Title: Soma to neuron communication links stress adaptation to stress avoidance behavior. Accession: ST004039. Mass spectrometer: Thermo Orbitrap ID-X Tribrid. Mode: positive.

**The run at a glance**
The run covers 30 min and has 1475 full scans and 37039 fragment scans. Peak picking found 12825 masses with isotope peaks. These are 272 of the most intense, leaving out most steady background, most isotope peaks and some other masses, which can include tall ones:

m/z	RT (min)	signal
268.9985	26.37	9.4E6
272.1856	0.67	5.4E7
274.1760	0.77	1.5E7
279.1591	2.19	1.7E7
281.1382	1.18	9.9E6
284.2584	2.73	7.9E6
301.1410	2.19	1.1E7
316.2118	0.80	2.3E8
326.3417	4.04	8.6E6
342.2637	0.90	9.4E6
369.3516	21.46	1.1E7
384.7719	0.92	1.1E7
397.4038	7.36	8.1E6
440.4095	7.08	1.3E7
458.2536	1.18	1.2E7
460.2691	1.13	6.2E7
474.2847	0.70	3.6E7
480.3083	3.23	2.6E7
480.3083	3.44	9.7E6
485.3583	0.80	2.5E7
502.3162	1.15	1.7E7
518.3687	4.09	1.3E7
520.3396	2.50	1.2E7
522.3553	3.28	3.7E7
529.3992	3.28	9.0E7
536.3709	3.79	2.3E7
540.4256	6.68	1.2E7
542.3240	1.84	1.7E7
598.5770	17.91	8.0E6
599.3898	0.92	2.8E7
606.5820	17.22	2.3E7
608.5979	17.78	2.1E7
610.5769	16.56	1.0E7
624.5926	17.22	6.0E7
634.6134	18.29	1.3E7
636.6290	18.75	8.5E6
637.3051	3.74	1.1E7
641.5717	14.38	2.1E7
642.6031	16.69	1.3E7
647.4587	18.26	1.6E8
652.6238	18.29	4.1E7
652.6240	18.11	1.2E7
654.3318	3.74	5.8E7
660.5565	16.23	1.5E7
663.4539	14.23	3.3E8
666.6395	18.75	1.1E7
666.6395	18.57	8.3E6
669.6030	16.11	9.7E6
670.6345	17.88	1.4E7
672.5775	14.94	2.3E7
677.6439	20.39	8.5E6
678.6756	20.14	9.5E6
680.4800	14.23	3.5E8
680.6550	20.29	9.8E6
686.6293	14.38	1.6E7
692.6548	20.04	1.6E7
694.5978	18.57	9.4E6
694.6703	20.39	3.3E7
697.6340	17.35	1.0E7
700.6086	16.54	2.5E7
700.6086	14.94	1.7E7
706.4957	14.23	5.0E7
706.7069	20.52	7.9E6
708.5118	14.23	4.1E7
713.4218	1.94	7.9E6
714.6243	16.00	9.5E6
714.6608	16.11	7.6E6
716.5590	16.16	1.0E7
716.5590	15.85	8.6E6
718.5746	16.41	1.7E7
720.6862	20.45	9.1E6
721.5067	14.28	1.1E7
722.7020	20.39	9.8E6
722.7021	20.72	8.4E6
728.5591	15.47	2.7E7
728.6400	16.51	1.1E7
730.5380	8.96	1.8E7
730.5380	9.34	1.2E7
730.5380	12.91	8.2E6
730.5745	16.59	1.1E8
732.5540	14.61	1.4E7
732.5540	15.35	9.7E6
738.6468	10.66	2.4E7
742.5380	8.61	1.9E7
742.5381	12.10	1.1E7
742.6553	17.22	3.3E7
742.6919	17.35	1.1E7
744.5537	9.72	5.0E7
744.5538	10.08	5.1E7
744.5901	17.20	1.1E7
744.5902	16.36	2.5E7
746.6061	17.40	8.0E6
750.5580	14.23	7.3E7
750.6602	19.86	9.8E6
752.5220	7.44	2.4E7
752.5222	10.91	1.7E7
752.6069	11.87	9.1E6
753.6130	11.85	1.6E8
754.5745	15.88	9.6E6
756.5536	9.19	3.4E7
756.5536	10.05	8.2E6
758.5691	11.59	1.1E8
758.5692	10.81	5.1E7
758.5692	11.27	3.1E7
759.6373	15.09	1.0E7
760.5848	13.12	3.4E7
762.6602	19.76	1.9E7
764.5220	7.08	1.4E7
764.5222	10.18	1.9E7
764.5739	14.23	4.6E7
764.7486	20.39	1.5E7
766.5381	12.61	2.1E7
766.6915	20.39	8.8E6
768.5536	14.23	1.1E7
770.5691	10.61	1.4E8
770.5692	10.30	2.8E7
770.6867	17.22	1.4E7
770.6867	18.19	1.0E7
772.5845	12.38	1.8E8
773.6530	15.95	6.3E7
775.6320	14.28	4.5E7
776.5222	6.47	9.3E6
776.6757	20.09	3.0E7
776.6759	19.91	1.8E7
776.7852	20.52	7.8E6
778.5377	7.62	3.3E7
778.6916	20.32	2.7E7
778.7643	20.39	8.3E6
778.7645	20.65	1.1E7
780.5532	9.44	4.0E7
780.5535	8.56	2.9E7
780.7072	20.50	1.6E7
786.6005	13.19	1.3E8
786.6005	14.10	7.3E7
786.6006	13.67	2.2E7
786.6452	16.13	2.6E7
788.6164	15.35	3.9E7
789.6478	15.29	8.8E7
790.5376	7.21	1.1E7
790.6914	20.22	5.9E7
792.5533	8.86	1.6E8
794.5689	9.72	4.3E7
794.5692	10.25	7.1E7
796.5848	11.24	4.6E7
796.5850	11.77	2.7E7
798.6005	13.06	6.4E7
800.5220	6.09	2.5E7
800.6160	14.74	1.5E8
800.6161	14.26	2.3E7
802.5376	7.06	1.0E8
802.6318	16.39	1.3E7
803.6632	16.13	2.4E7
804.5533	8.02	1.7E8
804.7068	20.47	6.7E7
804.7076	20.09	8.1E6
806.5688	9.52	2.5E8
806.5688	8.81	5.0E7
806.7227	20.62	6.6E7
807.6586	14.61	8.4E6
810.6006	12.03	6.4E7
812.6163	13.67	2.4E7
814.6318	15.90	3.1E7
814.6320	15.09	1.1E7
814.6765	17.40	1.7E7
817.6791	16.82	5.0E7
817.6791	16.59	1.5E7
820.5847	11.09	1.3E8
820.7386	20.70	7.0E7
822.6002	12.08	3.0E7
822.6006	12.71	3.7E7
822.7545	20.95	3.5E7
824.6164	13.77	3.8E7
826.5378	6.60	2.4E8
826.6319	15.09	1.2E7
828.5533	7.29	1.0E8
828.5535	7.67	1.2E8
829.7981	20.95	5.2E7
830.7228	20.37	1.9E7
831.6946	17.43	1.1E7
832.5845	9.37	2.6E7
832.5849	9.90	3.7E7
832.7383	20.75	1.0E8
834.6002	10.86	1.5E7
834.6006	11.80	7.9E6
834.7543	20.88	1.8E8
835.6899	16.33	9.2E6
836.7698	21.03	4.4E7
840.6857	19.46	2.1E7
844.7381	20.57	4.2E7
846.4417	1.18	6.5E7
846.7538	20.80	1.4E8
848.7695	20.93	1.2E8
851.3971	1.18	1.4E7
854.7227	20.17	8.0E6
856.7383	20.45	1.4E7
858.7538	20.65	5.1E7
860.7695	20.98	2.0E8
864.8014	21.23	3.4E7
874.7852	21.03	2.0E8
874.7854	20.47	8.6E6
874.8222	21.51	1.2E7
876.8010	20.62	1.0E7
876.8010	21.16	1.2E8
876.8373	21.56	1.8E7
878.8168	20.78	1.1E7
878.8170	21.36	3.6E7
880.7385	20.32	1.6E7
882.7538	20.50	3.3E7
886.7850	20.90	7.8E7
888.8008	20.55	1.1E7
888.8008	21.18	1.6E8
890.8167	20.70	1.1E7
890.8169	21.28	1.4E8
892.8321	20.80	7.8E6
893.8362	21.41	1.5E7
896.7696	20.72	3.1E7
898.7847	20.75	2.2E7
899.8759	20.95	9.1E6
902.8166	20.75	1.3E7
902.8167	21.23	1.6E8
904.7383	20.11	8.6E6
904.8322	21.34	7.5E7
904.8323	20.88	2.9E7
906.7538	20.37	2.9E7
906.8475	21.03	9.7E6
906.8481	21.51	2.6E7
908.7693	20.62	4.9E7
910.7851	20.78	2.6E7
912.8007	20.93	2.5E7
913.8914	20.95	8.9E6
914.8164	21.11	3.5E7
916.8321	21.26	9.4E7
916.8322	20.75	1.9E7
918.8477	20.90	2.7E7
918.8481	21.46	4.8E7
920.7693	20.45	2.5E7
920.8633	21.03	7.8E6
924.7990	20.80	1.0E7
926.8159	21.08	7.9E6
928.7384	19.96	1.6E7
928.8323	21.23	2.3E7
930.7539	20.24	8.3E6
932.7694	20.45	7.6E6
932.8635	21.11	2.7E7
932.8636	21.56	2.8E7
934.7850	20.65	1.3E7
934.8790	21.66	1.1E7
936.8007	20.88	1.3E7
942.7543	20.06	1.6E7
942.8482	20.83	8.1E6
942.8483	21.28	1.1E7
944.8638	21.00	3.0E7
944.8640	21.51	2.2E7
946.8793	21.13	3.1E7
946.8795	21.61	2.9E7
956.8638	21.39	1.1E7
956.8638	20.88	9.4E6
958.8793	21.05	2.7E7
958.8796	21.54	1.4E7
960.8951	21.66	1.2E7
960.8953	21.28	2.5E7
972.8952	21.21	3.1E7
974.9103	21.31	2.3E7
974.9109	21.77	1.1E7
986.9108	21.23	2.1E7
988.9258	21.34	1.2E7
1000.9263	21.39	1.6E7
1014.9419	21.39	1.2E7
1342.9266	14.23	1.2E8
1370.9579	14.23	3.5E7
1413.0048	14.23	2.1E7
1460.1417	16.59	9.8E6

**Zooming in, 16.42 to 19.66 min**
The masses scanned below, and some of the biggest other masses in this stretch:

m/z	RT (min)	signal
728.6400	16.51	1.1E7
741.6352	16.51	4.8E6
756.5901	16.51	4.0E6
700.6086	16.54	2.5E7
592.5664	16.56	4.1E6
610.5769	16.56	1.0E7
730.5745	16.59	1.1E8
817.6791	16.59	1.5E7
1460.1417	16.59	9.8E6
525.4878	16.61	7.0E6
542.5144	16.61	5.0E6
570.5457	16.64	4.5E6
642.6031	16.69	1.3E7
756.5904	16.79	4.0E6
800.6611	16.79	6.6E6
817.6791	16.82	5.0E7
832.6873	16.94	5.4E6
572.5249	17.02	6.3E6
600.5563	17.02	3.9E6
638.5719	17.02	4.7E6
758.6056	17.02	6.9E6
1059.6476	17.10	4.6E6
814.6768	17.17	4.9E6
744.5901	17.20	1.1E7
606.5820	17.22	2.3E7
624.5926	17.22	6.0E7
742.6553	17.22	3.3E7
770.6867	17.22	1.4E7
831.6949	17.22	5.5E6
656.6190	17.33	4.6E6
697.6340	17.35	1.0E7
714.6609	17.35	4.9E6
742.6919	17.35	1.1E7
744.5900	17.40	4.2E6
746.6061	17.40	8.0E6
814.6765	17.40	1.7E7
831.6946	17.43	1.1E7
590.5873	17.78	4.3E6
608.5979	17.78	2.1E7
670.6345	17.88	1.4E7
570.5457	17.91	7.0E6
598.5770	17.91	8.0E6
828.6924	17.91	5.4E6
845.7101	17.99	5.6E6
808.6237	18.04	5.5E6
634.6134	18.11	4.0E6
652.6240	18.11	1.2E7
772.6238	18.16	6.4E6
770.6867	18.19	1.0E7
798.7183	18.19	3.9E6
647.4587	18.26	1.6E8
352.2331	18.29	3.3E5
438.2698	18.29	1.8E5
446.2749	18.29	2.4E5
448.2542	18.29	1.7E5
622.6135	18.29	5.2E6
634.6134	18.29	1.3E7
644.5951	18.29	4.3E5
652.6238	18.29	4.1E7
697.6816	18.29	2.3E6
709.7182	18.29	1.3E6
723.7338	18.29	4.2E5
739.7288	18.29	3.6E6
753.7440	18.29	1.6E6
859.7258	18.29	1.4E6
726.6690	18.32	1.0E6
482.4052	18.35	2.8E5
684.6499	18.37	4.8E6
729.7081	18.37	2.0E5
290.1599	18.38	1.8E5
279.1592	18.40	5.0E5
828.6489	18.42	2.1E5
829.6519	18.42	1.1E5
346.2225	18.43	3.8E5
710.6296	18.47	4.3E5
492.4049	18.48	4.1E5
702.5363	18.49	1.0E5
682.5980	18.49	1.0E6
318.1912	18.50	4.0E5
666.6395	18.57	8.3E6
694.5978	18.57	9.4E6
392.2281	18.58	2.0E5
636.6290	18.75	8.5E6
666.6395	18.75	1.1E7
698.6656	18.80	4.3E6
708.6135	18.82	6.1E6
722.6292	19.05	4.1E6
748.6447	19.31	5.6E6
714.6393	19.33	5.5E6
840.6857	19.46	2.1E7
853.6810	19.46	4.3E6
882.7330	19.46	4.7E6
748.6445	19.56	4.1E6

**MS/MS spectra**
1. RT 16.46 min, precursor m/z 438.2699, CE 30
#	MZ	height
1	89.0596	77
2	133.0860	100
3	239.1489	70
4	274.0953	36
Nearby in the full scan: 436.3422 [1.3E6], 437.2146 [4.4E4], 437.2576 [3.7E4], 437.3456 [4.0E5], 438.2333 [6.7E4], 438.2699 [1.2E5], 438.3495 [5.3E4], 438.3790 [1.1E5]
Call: Tentative composition C20H40NO9+. This spectrum alone may not be enough to confirm it. Estimated probability 0.79. The spectrum may be mixed.
Peak formulas, by exact mass: 89.0596 C4H9O2+; 133.0860 C6H13O3+; 239.1489 C10H23O6+

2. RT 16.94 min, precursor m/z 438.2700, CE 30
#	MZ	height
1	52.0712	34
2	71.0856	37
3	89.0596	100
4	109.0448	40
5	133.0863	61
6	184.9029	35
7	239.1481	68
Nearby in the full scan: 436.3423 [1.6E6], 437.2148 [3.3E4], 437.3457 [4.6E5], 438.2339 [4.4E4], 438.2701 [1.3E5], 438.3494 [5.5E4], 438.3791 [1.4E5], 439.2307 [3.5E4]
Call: Tentative composition C20H40NO9+. This spectrum alone may not be enough to confirm it. Estimated probability 0.73. The spectrum may be mixed.
Peak formulas, by exact mass: 71.0856 C5H11+; 89.0596 C4H9O2+; 133.0863 C6H13O3+; 239.1481 C10H23O6+

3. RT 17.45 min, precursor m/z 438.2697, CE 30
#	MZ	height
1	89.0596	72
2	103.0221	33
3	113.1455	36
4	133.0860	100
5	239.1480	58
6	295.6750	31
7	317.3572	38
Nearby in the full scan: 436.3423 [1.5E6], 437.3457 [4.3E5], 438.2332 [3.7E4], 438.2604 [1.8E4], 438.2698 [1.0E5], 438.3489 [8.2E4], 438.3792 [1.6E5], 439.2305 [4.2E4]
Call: Tentative composition C20H40NO9+. This spectrum alone may not be enough to confirm it. Estimated probability 0.77. The spectrum may be mixed.
Peak formulas, by exact mass: 89.0596 C4H9O2+; 133.0860 C6H13O3+; 239.1480 C10H23O6+

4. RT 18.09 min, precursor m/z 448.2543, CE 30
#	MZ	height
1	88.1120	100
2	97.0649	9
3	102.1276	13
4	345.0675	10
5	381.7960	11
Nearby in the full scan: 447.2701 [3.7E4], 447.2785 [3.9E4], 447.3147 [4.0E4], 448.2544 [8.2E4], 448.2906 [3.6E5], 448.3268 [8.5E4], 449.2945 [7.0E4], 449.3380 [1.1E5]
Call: Fragments with one fitting formula: 102.1276 C6H16N+, 97.0649 C6H9O+, 88.1120 C5H14N+. The spectrum may be mixed.

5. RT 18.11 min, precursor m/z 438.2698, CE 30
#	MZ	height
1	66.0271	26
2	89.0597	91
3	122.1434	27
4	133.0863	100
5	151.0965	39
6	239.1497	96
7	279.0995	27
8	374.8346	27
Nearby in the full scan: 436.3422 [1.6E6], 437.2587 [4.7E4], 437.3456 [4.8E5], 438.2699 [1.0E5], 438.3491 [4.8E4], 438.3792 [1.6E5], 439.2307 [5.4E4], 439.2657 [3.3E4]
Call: Tentative composition C20H40NO9+. Another ion of the same compound would help confirm this. Estimated probability 0.69. The spectrum may be mixed.
Peak formulas, by exact mass: 89.0597 C4H9O2+; 133.0863 C6H13O3+; 151.0965 C6H15O4+

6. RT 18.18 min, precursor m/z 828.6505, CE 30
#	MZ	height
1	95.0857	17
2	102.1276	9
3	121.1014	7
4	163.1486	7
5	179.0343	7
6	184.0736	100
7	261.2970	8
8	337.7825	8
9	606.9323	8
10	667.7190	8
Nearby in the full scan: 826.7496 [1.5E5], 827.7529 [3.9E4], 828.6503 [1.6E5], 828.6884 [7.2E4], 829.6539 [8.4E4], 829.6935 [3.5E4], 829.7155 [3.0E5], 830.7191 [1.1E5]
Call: Composition C47H91NO8P+; not identified further. A better scan would help confirm this. Estimated probability 0.94.
Peak formulas, by exact mass: 95.0857 C7H11+; 102.1276 C6H16N+; 121.1014 C9H13+; 163.1486 C12H19+; 179.0343 C9H7O4+; 184.0736 C5H15NO4P+

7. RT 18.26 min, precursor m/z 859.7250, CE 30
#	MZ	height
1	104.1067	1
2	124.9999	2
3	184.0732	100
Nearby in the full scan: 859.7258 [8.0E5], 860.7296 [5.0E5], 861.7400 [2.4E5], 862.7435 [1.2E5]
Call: Tentatively the lipid SM 44:1;O3 (C49H99N2O7P, [M+H]+). Estimated probability 0.61.
Peak formulas, by exact mass: 184.0732 C5H15NO4P+

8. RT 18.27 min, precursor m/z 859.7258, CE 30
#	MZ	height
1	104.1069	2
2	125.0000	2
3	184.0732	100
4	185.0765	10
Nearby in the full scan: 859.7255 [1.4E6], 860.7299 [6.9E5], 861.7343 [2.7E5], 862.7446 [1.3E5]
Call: Tentatively the lipid SM 44:1;O3 (C49H99N2O7P, [M+H]+). Estimated probability 0.61.
Peak formulas, by exact mass: 184.0732 C5H15NO4P+

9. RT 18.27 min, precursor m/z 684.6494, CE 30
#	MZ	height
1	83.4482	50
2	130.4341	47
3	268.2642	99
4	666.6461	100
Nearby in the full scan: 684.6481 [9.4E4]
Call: Composition C42H86NO5+; not identified further.

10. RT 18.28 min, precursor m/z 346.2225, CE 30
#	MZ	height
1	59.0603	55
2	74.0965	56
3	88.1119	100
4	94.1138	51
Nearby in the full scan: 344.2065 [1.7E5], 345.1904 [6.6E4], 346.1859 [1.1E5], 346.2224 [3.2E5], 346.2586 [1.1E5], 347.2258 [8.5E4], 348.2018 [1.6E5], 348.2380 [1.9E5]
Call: Tentative composition C17H32NO6+. A better scan would help confirm this. Estimated probability 0.81.
Peak formulas, by exact mass: 74.0965 C4H12N+; 88.1119 C5H14N+

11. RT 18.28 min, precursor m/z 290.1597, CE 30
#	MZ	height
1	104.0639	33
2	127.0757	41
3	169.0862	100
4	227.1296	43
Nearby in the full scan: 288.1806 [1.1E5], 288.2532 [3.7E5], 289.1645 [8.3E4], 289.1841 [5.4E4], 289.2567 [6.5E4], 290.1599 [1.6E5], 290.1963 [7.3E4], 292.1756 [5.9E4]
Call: Tentative composition C13H24NO6+. Estimated probability 0.75.
Peak formulas, by exact mass: 127.0757 C7H11O2+; 169.0862 C9H13O3+

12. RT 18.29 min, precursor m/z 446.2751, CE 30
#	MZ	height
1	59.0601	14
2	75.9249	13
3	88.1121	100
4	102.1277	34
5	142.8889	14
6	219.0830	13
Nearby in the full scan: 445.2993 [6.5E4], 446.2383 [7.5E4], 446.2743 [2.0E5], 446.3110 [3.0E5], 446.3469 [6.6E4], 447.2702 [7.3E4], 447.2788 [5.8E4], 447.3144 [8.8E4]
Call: Fragments with one fitting formula: 102.1277 C6H16N+, 88.1121 C5H14N+, 59.0601 C2H7N2+. The spectrum may be mixed.

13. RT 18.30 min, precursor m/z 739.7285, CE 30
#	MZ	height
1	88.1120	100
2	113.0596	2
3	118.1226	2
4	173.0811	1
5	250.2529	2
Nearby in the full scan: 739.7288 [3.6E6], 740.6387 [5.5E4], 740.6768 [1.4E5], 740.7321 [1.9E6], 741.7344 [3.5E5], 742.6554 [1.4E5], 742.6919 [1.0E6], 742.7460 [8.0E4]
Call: Fragments with one fitting formula: 88.1120 C5H14N+. Formula candidates: C46H95N2O4+ 0.63.

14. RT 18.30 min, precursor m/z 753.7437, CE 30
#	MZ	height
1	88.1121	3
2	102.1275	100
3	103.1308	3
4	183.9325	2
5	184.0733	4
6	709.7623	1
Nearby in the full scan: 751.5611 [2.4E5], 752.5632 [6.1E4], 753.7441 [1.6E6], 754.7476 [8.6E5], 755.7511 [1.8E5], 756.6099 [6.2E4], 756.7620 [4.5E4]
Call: Fragments with one fitting formula: 102.1275 C6H16N+. Formula candidates: C47H97N2O4+ 0.28.

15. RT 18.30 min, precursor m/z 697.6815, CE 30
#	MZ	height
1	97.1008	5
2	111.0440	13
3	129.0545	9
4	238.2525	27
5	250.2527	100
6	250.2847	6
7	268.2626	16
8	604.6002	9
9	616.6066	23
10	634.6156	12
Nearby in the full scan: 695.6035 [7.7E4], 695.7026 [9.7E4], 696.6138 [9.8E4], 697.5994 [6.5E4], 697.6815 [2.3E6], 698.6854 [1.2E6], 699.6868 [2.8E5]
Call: Tentative composition C43H89N2O4+. Estimated probability 0.79.
Peak formulas, by exact mass: 97.1008 C7H13+; 111.0440 C6H7O2+; 129.0545 C6H9O3+; 238.2525 C16H32N+; 250.2527 C17H32N+; 268.2626 C17H34NO+; 604.6002 C40H78NO2+

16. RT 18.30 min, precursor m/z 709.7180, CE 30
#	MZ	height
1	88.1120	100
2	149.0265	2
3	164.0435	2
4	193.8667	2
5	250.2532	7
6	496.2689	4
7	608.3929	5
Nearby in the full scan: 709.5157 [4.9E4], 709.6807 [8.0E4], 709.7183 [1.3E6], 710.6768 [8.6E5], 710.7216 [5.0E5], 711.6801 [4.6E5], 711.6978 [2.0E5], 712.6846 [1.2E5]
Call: Formula candidates: C45H93N2O3+ 0.68. Top candidate: [M+H]+ of C45H92N2O3. Under C45H93N2O3+: fragment formulas: 250.2532 C17H32N+, 88.1120 C5H14N+.

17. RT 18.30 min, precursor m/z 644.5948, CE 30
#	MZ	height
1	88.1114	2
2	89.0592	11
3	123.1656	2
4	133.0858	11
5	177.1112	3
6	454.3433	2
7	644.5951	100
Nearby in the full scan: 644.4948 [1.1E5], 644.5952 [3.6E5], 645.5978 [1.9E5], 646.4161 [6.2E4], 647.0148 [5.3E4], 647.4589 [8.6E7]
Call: Probably Cer 40:1;O2, C40H79NO3, as [M+Na]+. Estimated probability 0.70.
Peak formulas, by exact mass: 88.1114 C5H14N+; 644.5951 C40H79NNaO3+ (precursor)

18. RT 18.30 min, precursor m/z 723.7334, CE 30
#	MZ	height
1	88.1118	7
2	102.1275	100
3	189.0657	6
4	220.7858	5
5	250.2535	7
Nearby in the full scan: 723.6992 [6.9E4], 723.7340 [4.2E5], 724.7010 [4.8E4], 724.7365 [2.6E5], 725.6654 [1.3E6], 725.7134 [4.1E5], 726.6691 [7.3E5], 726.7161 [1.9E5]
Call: Formula candidates: C46H95N2O3+ 0.89. Top candidate: [M+H]+ of C46H94N2O3. Under C46H95N2O3+: fragments: 250.2535 C17H32N+, 102.1275 C6H16N+, 88.1118 C5H14N+.

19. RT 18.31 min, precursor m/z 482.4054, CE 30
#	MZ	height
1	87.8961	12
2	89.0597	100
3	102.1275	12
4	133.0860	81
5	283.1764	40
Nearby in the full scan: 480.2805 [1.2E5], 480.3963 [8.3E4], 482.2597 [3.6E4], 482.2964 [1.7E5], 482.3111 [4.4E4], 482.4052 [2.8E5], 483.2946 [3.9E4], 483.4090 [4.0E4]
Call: Ion C25H56NO7+, likely [M+NH4]+ of C25H52O7; structure open. A better scan would help confirm this. Estimated probability 0.87.
Candidates for C25H52O7 [M+NH4]+, with the chance of each: CCCCCCCCCCCCCOCCOCCOCCOCCOCCOCCO 25%; CCCCCCCCCCCC(C)OCCOCCOCCOCCOCCOCCO (in silico) 5%; something else 70%

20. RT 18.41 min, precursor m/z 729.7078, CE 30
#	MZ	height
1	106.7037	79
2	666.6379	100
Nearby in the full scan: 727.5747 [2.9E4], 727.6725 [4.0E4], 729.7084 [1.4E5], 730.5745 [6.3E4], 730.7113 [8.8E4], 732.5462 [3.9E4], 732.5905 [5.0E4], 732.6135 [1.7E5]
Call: Tentative composition C44H93N2O5+. Another ion of the same compound would help confirm this. Estimated probability 0.64.
Peak formulas, by exact mass: 666.6379 C42H84NO4+

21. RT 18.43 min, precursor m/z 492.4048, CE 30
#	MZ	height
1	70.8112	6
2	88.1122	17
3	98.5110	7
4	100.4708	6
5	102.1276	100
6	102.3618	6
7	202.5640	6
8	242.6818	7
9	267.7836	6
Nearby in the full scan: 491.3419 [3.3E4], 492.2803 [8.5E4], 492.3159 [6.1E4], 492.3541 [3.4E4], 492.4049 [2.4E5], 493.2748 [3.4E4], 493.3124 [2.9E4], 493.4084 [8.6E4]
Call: Tentative composition C30H54NO4+. Estimated probability 0.72.
Peak formulas, by exact mass: 88.1122 C5H14N+; 102.1276 C6H16N+

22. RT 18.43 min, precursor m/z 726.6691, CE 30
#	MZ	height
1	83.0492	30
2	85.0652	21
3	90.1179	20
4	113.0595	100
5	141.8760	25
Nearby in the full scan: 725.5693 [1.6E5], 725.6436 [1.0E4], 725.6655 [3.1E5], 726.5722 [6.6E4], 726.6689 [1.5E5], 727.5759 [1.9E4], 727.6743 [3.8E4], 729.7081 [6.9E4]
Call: Fragments with one fitting formula: 113.0595 C6H9O2+, 83.0492 C5H7O+.

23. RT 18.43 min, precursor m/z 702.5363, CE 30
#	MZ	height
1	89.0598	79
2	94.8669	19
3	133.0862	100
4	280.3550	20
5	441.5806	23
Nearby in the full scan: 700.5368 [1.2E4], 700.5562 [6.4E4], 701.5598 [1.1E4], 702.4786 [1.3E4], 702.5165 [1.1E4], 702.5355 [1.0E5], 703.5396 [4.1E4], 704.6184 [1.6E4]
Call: Ion C35H76NO12+, likely [M+NH4]+ of C35H72O12; structure open. Estimated probability 0.72.
Candidates for C35H72O12 [M+NH4]+, with the chance of each: CCCCCCCCCCCCCOCCOCCOCCOCCOCCOCCOCCOCCOCCOCCOCCO 9%; CCCCCCCOCCOCCOCCOCCOCCOCCOCCOCCOCCOCCOCCOCCCCCC 3%; something else 88%
Peak formulas, by exact mass: 89.0598 C4H9O2+; 133.0862 C6H13O3+

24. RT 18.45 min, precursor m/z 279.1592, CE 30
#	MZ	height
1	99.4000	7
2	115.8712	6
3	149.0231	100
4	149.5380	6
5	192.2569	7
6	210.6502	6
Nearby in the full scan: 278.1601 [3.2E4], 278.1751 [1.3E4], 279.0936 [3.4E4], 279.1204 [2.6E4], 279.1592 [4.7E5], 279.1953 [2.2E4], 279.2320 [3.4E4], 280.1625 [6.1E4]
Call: Composition C16H23O4+; not identified further. Estimated probability 0.98. Class: Benzene and substituted derivatives. A better scan would help confirm this.
Candidates for C16H22O4 [M+H]+, with the chance of each: Dibutyl phthalate, CCCCOC(=O)c1ccccc1C(=O)OCCCC 23%; Octyl hydrogen phthalate, CCCCCCCCOC(=O)c1ccccc1C(=O)O 5%; Diisobutyl phthalate, CC(C)COC(=O)c1ccccc1C(=O)OCC(C)C 5%; something else 67%
Peak formulas, by exact mass: 149.0231 C8H5O3+

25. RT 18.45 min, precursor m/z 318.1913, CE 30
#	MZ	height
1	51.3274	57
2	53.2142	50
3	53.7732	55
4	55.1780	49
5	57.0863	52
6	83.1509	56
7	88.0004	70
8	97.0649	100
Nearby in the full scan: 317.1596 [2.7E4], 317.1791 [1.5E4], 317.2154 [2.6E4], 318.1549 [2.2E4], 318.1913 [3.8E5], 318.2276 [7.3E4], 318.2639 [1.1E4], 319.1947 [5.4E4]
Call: Tentative composition C15H28NO6+. A better scan would help confirm this. Some main peaks are unassigned, so the spectrum may be mixed.

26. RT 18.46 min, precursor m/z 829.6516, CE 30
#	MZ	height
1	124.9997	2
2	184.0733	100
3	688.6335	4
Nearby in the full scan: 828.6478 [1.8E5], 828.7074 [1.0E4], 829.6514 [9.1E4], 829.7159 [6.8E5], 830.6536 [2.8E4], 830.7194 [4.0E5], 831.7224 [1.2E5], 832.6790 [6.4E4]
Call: Probably PE 42:2, C47H90NO8P, as [M+H]+. What was isolated is the M+1 isotope of that ion. Estimated probability 0.81. The spectrum may be mixed.

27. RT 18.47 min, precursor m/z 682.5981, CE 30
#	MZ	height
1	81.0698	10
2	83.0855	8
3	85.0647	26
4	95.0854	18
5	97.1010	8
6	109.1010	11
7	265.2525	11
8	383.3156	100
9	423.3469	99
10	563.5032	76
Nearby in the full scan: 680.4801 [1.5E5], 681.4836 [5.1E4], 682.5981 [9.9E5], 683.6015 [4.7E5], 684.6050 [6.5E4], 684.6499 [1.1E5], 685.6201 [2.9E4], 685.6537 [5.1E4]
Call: Ion C41H80NO6+, likely [M+NH4]+ of C41H76O6; structure open. Estimated probability 0.99.
Peak formulas, by exact mass: 81.0698 C6H9+; 83.0855 C6H11+; 85.0647 C5H9O+; 95.0854 C7H11+; 97.1010 C7H13+; 109.1010 C8H13+; 265.2525 C18H33O+; 383.3156 C23H43O4+; 423.3469 C26H47O4+; 563.5032 C36H67O4+

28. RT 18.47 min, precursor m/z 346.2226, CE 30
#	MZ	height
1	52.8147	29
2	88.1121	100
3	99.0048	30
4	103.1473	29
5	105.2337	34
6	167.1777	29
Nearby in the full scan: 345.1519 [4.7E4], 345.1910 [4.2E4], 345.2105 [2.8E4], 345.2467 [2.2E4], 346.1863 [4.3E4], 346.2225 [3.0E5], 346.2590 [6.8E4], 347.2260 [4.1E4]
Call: Tentative composition C17H32NO6+. A better scan would help confirm this. Some main peaks are unassigned, so the spectrum may be mixed.

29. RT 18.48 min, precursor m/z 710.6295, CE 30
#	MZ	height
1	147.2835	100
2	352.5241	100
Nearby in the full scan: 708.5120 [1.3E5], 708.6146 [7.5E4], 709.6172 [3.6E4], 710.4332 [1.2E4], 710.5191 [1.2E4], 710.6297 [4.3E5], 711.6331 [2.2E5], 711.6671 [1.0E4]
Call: Tentative composition C43H84NO6+. A better scan would help confirm this. Some main peaks are unassigned, so the spectrum may be mixed.

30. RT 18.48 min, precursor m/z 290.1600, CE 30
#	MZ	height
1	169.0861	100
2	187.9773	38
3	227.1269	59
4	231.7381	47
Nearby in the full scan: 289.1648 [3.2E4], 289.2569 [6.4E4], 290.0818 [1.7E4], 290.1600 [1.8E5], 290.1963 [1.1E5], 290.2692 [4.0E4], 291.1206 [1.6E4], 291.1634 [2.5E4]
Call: Tentative composition C13H24NO6+. Estimated probability 0.73. The spectrum may be mixed.
Candidates for C13H23NO6 [M+H]+, with the chance of each: diethyl 2-[(2S)-4-methyl-1-nitropentan-2-yl]propanedioate, CCOC(=O)C(C(=O)OCC)C(CC(C)C)C[N+](=O)[O-] 18%; something else 82%
Peak formulas, by exact mass: 169.0861 C9H13O3+; 227.1269 C12H19O4+ (loss of CH5NO2)

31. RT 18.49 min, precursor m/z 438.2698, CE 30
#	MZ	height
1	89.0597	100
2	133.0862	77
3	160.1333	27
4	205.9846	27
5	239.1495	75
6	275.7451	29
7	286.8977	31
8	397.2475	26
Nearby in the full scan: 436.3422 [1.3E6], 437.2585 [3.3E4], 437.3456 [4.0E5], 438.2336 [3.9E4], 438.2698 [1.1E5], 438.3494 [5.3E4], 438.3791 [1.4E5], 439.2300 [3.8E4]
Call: Tentative composition C20H40NO9+. This spectrum alone may not be enough to confirm it. Estimated probability 0.78. The spectrum may be mixed.
Peak formulas, by exact mass: 89.0597 C4H9O2+; 133.0862 C6H13O3+; 160.1333 C8H18NO2+; 239.1495 C10H23O6+

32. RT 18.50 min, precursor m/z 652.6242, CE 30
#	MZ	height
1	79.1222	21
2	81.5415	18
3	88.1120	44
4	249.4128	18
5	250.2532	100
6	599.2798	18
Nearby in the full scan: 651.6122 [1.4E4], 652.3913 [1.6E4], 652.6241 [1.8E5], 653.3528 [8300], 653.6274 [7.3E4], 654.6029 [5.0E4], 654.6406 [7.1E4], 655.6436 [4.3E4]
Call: Tentatively the lipid Cer 41:1;O3 (C41H81NO4, [M+H]+). Estimated probability 0.66.
Peak formulas, by exact mass: 88.1120 C5H14N+; 250.2532 C17H32N+

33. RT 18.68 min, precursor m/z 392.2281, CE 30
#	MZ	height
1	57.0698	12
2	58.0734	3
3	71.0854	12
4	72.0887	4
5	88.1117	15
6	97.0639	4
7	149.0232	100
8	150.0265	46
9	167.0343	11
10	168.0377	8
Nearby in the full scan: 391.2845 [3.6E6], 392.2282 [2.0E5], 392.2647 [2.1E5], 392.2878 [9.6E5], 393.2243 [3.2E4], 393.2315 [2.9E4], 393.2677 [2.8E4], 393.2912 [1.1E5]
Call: Tentative composition C18H34NO8+. Another ion of the same compound would help confirm this. Estimated probability 0.77. The spectrum may be mixed.
Peak formulas, by exact mass: 57.0698 C4H9+; 71.0854 C5H11+; 88.1117 C5H14N+; 149.0232 C8H5O3+; 167.0343 C8H7O4+

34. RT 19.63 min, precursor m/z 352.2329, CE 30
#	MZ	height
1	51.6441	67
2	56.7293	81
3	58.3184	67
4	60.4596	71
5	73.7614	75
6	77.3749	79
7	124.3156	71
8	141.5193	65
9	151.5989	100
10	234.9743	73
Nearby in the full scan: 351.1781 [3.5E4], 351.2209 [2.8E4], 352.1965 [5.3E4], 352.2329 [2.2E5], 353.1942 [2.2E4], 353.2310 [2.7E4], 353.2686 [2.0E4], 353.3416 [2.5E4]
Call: Tentative composition C16H34NO7+. Another ion of the same compound would help confirm this. Some main peaks are unassigned, so the spectrum may be mixed.

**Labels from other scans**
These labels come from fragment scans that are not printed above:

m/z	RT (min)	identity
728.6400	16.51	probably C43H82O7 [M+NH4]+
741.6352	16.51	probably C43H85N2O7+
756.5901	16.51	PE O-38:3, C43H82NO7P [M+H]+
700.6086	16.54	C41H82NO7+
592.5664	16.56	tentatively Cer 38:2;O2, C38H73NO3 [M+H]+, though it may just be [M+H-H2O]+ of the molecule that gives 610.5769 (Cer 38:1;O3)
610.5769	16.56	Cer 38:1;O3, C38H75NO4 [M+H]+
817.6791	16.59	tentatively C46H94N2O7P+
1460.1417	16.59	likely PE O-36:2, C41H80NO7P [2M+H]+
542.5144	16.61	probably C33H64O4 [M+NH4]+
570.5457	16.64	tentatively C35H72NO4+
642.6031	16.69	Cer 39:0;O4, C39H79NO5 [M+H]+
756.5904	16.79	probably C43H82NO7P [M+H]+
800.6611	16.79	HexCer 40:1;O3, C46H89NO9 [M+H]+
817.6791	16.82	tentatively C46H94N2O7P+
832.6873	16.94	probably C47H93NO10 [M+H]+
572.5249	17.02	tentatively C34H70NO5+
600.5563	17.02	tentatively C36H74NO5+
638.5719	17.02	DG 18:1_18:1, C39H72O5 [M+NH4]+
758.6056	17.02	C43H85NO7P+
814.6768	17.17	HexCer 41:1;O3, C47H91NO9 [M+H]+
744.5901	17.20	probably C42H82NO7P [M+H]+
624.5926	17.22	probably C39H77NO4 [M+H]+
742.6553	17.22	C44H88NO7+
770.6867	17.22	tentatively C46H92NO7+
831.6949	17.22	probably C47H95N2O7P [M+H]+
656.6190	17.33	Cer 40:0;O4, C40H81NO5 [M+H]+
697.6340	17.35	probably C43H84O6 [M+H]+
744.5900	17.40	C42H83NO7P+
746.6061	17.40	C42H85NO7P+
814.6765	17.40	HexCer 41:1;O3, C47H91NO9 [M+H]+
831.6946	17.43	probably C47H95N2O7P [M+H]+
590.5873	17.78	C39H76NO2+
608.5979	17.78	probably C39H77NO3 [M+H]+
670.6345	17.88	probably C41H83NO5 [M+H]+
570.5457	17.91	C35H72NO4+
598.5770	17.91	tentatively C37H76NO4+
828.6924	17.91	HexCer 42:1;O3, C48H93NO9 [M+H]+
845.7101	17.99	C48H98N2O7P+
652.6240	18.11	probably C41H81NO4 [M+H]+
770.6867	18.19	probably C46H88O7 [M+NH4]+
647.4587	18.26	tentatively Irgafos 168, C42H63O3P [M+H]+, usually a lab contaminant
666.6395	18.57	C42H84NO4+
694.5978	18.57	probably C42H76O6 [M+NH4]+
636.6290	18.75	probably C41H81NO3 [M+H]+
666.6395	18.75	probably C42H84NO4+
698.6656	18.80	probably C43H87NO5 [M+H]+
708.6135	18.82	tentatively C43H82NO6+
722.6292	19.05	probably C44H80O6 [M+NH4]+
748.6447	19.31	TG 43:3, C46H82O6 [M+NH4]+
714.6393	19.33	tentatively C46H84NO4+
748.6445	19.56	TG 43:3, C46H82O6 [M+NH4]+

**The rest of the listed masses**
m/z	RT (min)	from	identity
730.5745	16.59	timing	probably [M+H]+ of the molecule that gives 1460.1417 (likely PE O-36:2)
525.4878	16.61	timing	probably [M+H]+ of the molecule that gives 542.5144 (C33H64O4)
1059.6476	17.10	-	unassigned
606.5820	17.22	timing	probably [M+H-H2O]+ of the molecule that gives 624.5926 (C39H77NO4)
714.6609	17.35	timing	probably [M+NH4]+ of the molecule that gives 697.6340 (C43H84O6)
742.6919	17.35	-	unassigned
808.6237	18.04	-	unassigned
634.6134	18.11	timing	probably [M+H-H2O]+ of the molecule that gives 652.6240 (C41H81NO4)
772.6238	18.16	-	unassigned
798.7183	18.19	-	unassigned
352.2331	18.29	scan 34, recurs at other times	tentatively C16H34NO7+ (the spectrum may be mixed) (perhaps background, or a peak's tail)
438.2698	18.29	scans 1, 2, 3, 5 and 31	tentatively C20H40NO9+ (the spectrum may be mixed)
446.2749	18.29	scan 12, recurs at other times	unassigned (perhaps background, or a peak's tail)
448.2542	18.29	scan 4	unassigned
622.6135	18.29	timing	probably [M+H]+ of the molecule that gives 644.5951 (likely Cer 40:1;O2)
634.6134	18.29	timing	probably [M+H-H2O]+ of the molecule that gives 652.6238 (tentatively Cer 41:1;O3)
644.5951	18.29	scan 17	likely Cer 40:1;O2, C40H79NO3 [M+Na]+
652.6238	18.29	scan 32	tentatively Cer 41:1;O3, C41H81NO4 [M+H]+
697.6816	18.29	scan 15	tentatively C43H89N2O4+
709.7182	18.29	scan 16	unassigned
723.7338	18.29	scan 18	unassigned
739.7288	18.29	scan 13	unassigned
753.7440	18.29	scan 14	unassigned
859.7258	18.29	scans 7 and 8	tentatively SM 44:1;O3, C49H99N2O7P [M+H]+
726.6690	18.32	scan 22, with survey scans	probably an isotope peak of 725.6655
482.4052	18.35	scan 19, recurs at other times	probably C25H52O7 [M+NH4]+ (perhaps background, or a peak's tail)
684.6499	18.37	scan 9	probably C42H86NO5+
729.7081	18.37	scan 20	tentatively C44H93N2O5+
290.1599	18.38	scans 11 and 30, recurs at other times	tentatively C13H24NO6+ (perhaps background, or a peak's tail)
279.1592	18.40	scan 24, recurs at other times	probably C16H23O4+ (perhaps background, or a peak's tail)
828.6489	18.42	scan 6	probably C47H91NO8P+
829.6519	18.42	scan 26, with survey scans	probably an isotope peak of 828.6489
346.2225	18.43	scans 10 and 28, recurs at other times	tentatively C17H32NO6+ (perhaps background, or a peak's tail)
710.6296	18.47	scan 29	tentatively C43H84NO6+ (the spectrum may be mixed)
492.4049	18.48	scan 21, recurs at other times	tentatively C30H54NO4+ (perhaps background, or a peak's tail)
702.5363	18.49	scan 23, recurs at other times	probably C35H72O12 [M+NH4]+ (perhaps background, or a peak's tail)
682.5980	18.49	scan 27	probably C41H76O6 [M+NH4]+
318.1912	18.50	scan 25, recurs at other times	tentatively C15H28NO6+ (the spectrum may be mixed) (perhaps background, or a peak's tail)
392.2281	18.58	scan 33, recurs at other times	tentatively C18H34NO8+ (the spectrum may be mixed) (perhaps background, or a peak's tail)
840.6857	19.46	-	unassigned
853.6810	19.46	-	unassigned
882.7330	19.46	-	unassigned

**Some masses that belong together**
- At 16.59 min, 2 masses probably come from one molecule, likely PE O-36:2 (C41H80NO7P): 1460.1417 [2M+H]+ and 730.5745 [M+H]+.
- At 16.61 min, 2 masses probably come from one molecule, C33H64O4: 542.5144 [M+NH4]+ and 525.4878 [M+H]+.
- At 17.22 min, 2 masses probably come from one molecule, C39H77NO4: 624.5926 [M+H]+ and 606.5820 [M+H-H2O]+.
- At 17.35 min, 2 masses probably come from one molecule, C43H84O6: 697.6340 [M+H]+ and 714.6609 [M+NH4]+.
- At 18.11 min, 2 masses probably come from one molecule, C41H81NO4: 652.6240 [M+H]+ and 634.6134 [M+H-H2O]+.
- At 18.29 min, 2 masses probably come from one molecule, likely Cer 40:1;O2 (C40H79NO3): 644.5951 [M+Na]+ and 622.6135 [M+H]+.
- At 18.29 min, 2 masses probably come from one molecule, tentatively Cer 41:1;O3 (C41H81NO4): 652.6238 [M+H]+ and 634.6134 [M+H-H2O]+.